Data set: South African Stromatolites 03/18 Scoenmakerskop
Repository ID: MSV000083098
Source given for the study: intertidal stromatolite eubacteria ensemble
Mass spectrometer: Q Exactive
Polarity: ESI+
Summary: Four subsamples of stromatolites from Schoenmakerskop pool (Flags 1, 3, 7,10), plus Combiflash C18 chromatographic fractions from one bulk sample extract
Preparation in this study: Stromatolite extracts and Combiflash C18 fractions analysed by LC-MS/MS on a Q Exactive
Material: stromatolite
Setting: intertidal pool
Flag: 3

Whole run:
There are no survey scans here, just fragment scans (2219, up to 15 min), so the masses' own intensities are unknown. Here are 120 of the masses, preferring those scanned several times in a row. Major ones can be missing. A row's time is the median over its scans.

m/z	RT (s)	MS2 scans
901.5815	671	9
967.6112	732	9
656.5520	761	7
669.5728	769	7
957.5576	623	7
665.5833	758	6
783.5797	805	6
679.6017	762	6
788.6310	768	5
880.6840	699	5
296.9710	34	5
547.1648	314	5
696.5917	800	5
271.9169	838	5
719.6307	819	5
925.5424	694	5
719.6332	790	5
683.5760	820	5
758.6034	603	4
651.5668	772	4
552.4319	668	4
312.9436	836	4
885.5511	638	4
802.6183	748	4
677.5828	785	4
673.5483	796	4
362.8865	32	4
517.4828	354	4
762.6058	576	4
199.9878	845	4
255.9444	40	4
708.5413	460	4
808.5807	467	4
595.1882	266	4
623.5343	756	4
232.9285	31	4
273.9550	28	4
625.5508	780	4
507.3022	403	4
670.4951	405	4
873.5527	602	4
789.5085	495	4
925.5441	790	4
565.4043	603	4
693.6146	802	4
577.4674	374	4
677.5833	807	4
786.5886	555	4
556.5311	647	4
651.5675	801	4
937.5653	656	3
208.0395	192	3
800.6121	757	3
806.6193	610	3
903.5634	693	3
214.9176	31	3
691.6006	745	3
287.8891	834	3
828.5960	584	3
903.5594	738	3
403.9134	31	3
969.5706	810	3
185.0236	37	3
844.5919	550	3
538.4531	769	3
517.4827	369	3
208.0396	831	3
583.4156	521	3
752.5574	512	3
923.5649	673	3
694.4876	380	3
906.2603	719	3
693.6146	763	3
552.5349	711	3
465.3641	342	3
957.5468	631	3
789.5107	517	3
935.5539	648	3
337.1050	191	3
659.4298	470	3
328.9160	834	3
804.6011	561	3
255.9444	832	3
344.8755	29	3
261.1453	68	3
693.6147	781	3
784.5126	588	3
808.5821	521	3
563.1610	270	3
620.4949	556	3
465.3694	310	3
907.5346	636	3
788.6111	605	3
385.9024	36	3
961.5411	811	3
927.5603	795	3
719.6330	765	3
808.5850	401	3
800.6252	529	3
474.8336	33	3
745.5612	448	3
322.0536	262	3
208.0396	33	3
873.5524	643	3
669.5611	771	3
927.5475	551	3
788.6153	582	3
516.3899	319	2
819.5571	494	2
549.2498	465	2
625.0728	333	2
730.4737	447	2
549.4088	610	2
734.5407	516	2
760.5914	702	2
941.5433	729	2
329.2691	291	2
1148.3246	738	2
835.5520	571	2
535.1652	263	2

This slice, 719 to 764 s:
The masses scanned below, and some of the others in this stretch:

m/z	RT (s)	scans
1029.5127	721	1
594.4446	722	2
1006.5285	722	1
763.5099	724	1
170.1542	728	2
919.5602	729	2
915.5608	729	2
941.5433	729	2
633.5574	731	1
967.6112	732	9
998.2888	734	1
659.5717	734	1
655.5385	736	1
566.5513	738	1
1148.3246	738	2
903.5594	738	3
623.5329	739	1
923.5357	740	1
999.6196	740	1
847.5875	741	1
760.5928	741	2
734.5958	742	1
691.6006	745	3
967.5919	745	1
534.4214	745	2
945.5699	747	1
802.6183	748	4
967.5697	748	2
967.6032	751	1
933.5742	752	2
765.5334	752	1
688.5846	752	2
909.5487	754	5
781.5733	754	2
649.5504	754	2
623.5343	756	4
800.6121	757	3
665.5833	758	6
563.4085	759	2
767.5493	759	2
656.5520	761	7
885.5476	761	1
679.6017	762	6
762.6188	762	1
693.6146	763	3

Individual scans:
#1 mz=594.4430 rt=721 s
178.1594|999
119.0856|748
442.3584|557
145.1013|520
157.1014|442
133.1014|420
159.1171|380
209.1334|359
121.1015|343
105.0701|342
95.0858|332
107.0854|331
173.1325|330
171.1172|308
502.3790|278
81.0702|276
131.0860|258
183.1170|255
By mass alone: 173.1325 C13H17+, 171.1172 C13H15+, 159.1171 C12H15+, 157.1014 C12H13+, 145.1013 C11H13+, 133.1014 C10H13+, 131.0860 C10H11+, 121.1015 C9H13+, 119.0856 C9H11+, 107.0854 C8H11+, 105.0701 C8H9+, 95.0858 C7H11+, 81.0702 C6H9+.

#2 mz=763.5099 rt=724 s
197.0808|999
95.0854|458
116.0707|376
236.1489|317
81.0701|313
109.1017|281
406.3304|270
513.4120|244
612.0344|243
By mass alone: 116.0707 C5H10NO2+, 109.1017 C8H13+, 95.0854 C7H11+, 81.0701 C6H9+.

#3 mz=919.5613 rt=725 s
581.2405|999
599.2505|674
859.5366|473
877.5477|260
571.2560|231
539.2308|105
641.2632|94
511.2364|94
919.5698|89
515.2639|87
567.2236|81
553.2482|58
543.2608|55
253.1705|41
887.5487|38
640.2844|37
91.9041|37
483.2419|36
Ion formula probably C55H75N4O8+. Estimated probability 0.63.
Peaks: 253.1705: C17H21N2+; 539.2308: C31H31N4O5+; 543.2608: C31H35N4O5+; 567.2236: C32H31N4O6+; 571.2560: C32H35N4O6+; 581.2405: C33H33N4O6+; 599.2505: C33H35N4O7+; 641.2632: C35H37N4O8+; 859.5366: C53H71N4O6+; 877.5477: C53H73N4O7+; 919.5698: C55H75N4O8+ precursor

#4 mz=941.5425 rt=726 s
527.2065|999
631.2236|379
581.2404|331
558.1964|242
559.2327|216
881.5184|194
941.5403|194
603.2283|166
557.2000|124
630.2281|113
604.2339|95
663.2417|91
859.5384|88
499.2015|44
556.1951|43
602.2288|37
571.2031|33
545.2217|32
Ion formula probably C55H74N4NaO8+. This ion alone may not settle the call. Estimated probability 0.62.
Peaks: 557.2000: C28H30N4NaO7+; 558.1964: C29H31N2NaO8+•; 603.2283: C37H33NO7+•; 663.2417: C35H36N4NaO8+; 881.5184: C53H70N4NaO6+; 941.5403: C55H74N4NaO8+ precursor

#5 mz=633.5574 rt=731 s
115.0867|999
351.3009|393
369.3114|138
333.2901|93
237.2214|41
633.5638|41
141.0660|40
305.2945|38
Likely formula C39H72N2O4 ([M+H]+, ion C39H73N2O4+). Estimated probability 0.89. Likely class: Carboxylic acids and derivatives.
Peaks: 115.0867: C5H11N2O+; 141.0660: C6H9N2O2+; 237.2214: C16H29O+; 333.2901: C21H37N2O+; 351.3009: C21H39N2O2+; 369.3114: C21H41N2O3+; 633.5638: C39H73N2O4+ precursor
Possible structures for C39H72N2O4 [M+H]+ (probability): CCCCCCCCC=CCCCCCCCC(=O)OC(CCCCCCCCCCCCC)CC(=O)NC1CCCNC1=O (in silico) 0.21; other 0.79

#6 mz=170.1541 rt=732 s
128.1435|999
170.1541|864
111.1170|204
Likely formula C10H19NO ([M+H]+, ion C10H20NO+). Estimated probability 0.90.
Peaks: 111.1170: C8H15+; 128.1435: C8H18N+; 170.1541: C10H20NO+ precursor

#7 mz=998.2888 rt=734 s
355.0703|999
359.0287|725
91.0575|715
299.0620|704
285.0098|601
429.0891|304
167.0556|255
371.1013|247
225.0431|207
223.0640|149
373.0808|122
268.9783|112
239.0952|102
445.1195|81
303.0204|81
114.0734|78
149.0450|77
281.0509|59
Likely siloxane background ion. Estimated probability 0.95.

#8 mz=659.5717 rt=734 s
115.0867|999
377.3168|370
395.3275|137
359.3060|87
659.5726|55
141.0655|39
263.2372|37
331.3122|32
Ion formula probably C41H75N2O4+. This ion alone may not settle the call. Estimated probability 0.53.
Peaks: 115.0867: C5H11N2O+; 359.3060: C23H39N2O+; 377.3168: C23H41N2O2+; 395.3275: C23H43N2O3+; 659.5726: C41H75N2O4+ precursor

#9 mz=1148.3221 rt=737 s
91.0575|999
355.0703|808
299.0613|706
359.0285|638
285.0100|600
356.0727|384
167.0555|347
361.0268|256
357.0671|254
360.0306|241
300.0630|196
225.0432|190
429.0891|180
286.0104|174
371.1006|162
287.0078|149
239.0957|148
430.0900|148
Likely siloxane background ion. Estimated probability 0.95.

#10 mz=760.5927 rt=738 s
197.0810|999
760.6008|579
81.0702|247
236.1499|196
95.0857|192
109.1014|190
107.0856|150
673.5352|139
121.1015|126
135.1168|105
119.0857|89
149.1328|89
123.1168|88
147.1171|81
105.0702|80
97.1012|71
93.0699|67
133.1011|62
By mass alone: 149.1328 C11H17+, 147.1171 C11H15+, 135.1168 C10H15+, 133.1011 C10H13+, 123.1168 C9H15+, 121.1015 C9H13+, 119.0857 C9H11+, 109.1014 C8H13+, 107.0856 C8H11+, 105.0702 C8H9+, 97.1012 C7H13+, 95.0857 C7H11+, 93.0699 C7H9+, 81.0702 C6H9+.

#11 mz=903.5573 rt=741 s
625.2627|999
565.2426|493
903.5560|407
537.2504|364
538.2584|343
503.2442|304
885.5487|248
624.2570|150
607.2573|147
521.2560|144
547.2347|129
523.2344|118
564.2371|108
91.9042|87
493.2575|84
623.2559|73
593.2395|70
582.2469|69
Likely formula C55H74N4O7 ([M+H]+, ion C55H75N4O7+). Estimated probability 0.72.
Peaks: 493.2575: C30H37O6+; 523.2344: C31H31N4O4+; 537.2504: C32H33N4O4+; 538.2584: C34H36NO5+; 547.2347: C33H31N4O4+; 564.2371: C35H34NO6+; 565.2426: C33H33N4O5+; 582.2469: C35H36NO7+; 593.2395: C34H33N4O6+; 607.2573: C35H35N4O6+; 624.2570: C35H36N4O7+•; 885.5487: C55H73N4O6+; 903.5560: C55H75N4O7+ precursor
Possible structures for C55H74N4O7 [M+H]+ (probability): C=Cc1c(C)c2cc3nc(c4c5nc(cc6[nH]c(cc1[nH]2)c(C)c6CC)C(C)=C5C(=O)OC4(O)C(=O)OC)C(CCC(=O)OCC=C(C)CCCC(C)CCCC(C)CCCC(C)C)C3C 0.41; other 0.59

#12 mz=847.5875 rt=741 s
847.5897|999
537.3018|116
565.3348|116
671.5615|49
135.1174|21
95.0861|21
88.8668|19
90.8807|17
By mass alone: 135.1174 C10H15+, 95.0861 C7H11+.

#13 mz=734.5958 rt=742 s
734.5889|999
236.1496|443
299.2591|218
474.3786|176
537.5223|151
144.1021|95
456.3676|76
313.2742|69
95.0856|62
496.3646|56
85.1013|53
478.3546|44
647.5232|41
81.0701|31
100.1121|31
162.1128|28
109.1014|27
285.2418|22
DGTS 34:3, C44H79NO7, [M+H]+; DGTS or DGTA betaine lipid by its class-specific fragments. Sum composition; the individual chains are not resolved.
Peaks: 81.0701: C6H9+; 85.1013: C6H13+; 95.0856: C7H11+; 100.1121: C6H14N+; 109.1014: C8H13+; 144.1021: C7H14NO2+; 162.1128: C7H16NO3+; 236.1496: C10H22NO5+; 285.2418: C17H33O3+; 299.2591: C18H35O3+; 313.2742: C19H37O3+; 456.3676: C26H50NO5+; 474.3786: C26H52NO6+; 478.3546: C28H48NO5+; 496.3646: C28H50NO6+; 537.5223: C35H69O3+; 647.5232: C40H71O6+; 734.5889: C44H80NO7+ precursor

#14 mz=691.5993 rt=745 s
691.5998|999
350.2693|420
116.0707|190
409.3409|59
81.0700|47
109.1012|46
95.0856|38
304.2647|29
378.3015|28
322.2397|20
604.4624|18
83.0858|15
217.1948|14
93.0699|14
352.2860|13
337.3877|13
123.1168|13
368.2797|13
By mass alone: 116.0707 C5H10NO2+, 109.1012 C8H13+, 95.0856 C7H11+, 81.0700 C6H9+. Formula candidates: C42H79N2O5+, score 0.38.

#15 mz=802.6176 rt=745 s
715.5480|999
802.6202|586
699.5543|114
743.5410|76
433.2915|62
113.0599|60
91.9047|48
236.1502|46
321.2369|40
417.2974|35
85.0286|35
Ion formula probably C46H85NNaO8+. Estimated probability 0.57.
Peaks: 113.0599: C6H9O2+; 236.1502: C10H22NO5+; 743.5410: C43H76NaO8+; 802.6202: C46H85NNaO8+ precursor

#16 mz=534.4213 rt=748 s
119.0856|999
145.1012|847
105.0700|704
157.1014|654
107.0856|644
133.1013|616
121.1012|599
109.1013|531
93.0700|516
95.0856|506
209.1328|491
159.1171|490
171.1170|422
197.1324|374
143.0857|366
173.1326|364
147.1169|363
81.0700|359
By mass alone: 173.1326 C13H17+, 171.1170 C13H15+, 159.1171 C12H15+, 157.1014 C12H13+, 147.1169 C11H15+, 145.1012 C11H13+, 143.0857 C11H11+, 133.1013 C10H13+, 121.1012 C9H13+, 119.0856 C9H11+, 109.1013 C8H13+, 107.0856 C8H11+, 105.0700 C8H9+, 95.0856 C7H11+, 93.0700 C7H9+, 81.0700 C6H9+.

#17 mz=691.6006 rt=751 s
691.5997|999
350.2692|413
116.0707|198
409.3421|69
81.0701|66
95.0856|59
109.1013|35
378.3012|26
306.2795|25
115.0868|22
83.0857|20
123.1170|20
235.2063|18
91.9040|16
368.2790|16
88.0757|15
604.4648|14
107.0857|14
By mass alone: 116.0707 C5H10NO2+, 115.0868 C5H11N2O+, 109.1013 C8H13+, 95.0856 C7H11+, 81.0701 C6H9+. Formula candidates: C42H79N2O5+, score 0.23.

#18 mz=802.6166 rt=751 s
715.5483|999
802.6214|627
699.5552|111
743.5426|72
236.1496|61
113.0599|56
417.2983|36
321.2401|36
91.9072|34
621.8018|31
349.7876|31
Ion formula probably C46H85NNaO8+. Estimated probability 0.57.
Peaks: 113.0599: C6H9O2+; 236.1496: C10H22NO5+; 743.5426: C43H76NaO8+; 802.6214: C46H85NNaO8+ precursor

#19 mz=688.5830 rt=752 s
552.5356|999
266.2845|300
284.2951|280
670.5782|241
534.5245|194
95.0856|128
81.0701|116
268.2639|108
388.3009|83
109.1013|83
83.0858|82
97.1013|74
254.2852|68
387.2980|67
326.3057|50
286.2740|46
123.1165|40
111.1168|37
Likely formula C43H77NO5 ([M+H]+, ion C43H78NO5+). Estimated probability 0.82.
Peaks: 81.0701: C6H9+; 83.0858: C6H11+; 95.0856: C7H11+; 97.1013: C7H13+; 109.1013: C8H13+; 254.2852: C17H36N+; 266.2845: C18H36N+; 268.2639: C17H34NO+; 284.2951: C18H38NO+; 286.2740: C17H36NO2+; 326.3057: C20H40NO2+; 534.5245: C35H68NO2+; 552.5356: C35H70NO3+; 670.5782: C43H76NO4+

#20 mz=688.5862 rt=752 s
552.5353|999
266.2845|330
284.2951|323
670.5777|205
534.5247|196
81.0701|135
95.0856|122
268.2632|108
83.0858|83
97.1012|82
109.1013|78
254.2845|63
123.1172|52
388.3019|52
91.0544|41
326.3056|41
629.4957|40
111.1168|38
The ion is C43H78NO5+. Estimated probability 0.94.
Peaks: 81.0701: C6H9+; 83.0858: C6H11+; 91.0544: C7H7+; 95.0856: C7H11+; 97.1012: C7H13+; 109.1013: C8H13+; 123.1172: C9H15+; 254.2845: C17H36N+; 266.2845: C18H36N+; 268.2632: C17H34NO+; 284.2951: C18H38NO+; 326.3056: C20H40NO2+; 534.5247: C35H68NO2+; 552.5353: C35H70NO3+; 670.5777: C43H76NO4+

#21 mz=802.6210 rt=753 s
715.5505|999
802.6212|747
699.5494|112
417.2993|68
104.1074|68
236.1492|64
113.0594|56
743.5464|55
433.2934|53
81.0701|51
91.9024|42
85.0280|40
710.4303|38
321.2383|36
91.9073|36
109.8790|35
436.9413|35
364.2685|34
Ion formula probably C46H85NNaO8+. Estimated probability 0.57.
Peaks: 81.0701: C6H9+; 104.1074: C5H14NO+; 113.0594: C6H9O2+; 236.1492: C10H22NO5+; 743.5464: C43H76NaO8+; 802.6212: C46H85NNaO8+ precursor

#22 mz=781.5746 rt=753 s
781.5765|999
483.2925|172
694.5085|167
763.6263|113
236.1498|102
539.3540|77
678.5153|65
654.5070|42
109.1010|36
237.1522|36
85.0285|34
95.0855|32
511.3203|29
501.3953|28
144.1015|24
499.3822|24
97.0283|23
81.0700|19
By mass alone: 109.1010 C8H13+, 95.0855 C7H11+, 85.0285 C4H5O2+, 81.0700 C6H9+.

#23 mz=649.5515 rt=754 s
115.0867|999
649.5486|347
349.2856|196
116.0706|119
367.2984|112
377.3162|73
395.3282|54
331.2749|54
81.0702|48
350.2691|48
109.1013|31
Likely formula C39H72N2O5 ([M+H]+, ion C39H73N2O5+). Estimated probability 0.99. Likely class: Fatty Acyls.
Peaks: 81.0702: C6H9+; 115.0867: C5H11N2O+; 116.0706: C5H10NO2+; 331.2749: C21H35N2O+; 349.2856: C21H37N2O2+; 350.2691: C21H36NO3+; 377.3162: C23H41N2O2+; 395.3282: C23H43N2O3+; 649.5486: C39H73N2O5+ precursor

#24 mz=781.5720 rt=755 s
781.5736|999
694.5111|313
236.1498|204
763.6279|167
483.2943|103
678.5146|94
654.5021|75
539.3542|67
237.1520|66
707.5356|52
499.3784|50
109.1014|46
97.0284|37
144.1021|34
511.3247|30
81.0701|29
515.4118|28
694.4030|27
By mass alone: 144.1021 C7H14NO2+, 109.1014 C8H13+, 81.0701 C6H9+.

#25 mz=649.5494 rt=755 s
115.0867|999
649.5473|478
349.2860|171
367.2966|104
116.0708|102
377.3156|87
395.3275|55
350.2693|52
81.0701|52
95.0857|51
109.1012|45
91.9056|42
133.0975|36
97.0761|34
Likely formula C39H72N2O5 ([M+H]+, ion C39H73N2O5+). Estimated probability 0.98. Likely class: Fatty Acyls.
Peaks: 81.0701: C6H9+; 95.0857: C7H11+; 109.1012: C8H13+; 115.0867: C5H11N2O+; 116.0708: C5H10NO2+; 349.2860: C21H37N2O2+; 350.2693: C21H36NO3+; 367.2966: C21H39N2O3+; 377.3156: C23H41N2O2+; 395.3275: C23H43N2O3+; 649.5473: C39H73N2O5+ precursor

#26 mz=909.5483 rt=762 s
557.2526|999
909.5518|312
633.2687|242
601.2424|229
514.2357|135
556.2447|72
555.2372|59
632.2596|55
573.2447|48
Ion formula probably C55H74N4NaO6+. A better scan would help confirm this. Estimated probability 0.70.

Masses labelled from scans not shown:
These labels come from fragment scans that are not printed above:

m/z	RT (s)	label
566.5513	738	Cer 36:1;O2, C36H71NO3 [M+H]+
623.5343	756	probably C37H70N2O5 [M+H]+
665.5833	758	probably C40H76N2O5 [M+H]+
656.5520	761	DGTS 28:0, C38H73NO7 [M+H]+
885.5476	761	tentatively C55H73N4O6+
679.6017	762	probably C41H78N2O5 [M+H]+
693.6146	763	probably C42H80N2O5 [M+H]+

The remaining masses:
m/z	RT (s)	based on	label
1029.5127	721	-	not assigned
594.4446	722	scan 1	not assigned
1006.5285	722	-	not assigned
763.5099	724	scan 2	not assigned
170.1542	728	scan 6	probably C10H19NO [M+H]+
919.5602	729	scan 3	tentatively C55H75N4O8+
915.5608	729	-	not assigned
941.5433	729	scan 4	tentatively C55H74N4NaO8+
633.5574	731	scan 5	probably C39H72N2O4 [M+H]+
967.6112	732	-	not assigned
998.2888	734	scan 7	probably a siloxane background ion
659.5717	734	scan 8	tentatively C41H75N2O4+
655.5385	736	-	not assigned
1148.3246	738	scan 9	probably a siloxane background ion
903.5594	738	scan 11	probably C55H74N4O7 [M+H]+
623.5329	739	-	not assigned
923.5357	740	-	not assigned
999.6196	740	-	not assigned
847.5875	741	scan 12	not assigned
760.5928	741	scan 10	not assigned
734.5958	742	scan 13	DGTS 34:3, C44H79NO7 [M+H]+
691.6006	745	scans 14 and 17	not assigned
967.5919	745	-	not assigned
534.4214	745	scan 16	not assigned
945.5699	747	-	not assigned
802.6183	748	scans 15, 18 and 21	tentatively C46H85NNaO8+
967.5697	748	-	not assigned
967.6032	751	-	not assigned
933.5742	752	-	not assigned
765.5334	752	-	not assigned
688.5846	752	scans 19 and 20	probably C43H77NO5 [M+H]+
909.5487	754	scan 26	tentatively C55H74N4NaO6+
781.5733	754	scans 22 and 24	not assigned
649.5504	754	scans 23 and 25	probably C39H72N2O5 [M+H]+
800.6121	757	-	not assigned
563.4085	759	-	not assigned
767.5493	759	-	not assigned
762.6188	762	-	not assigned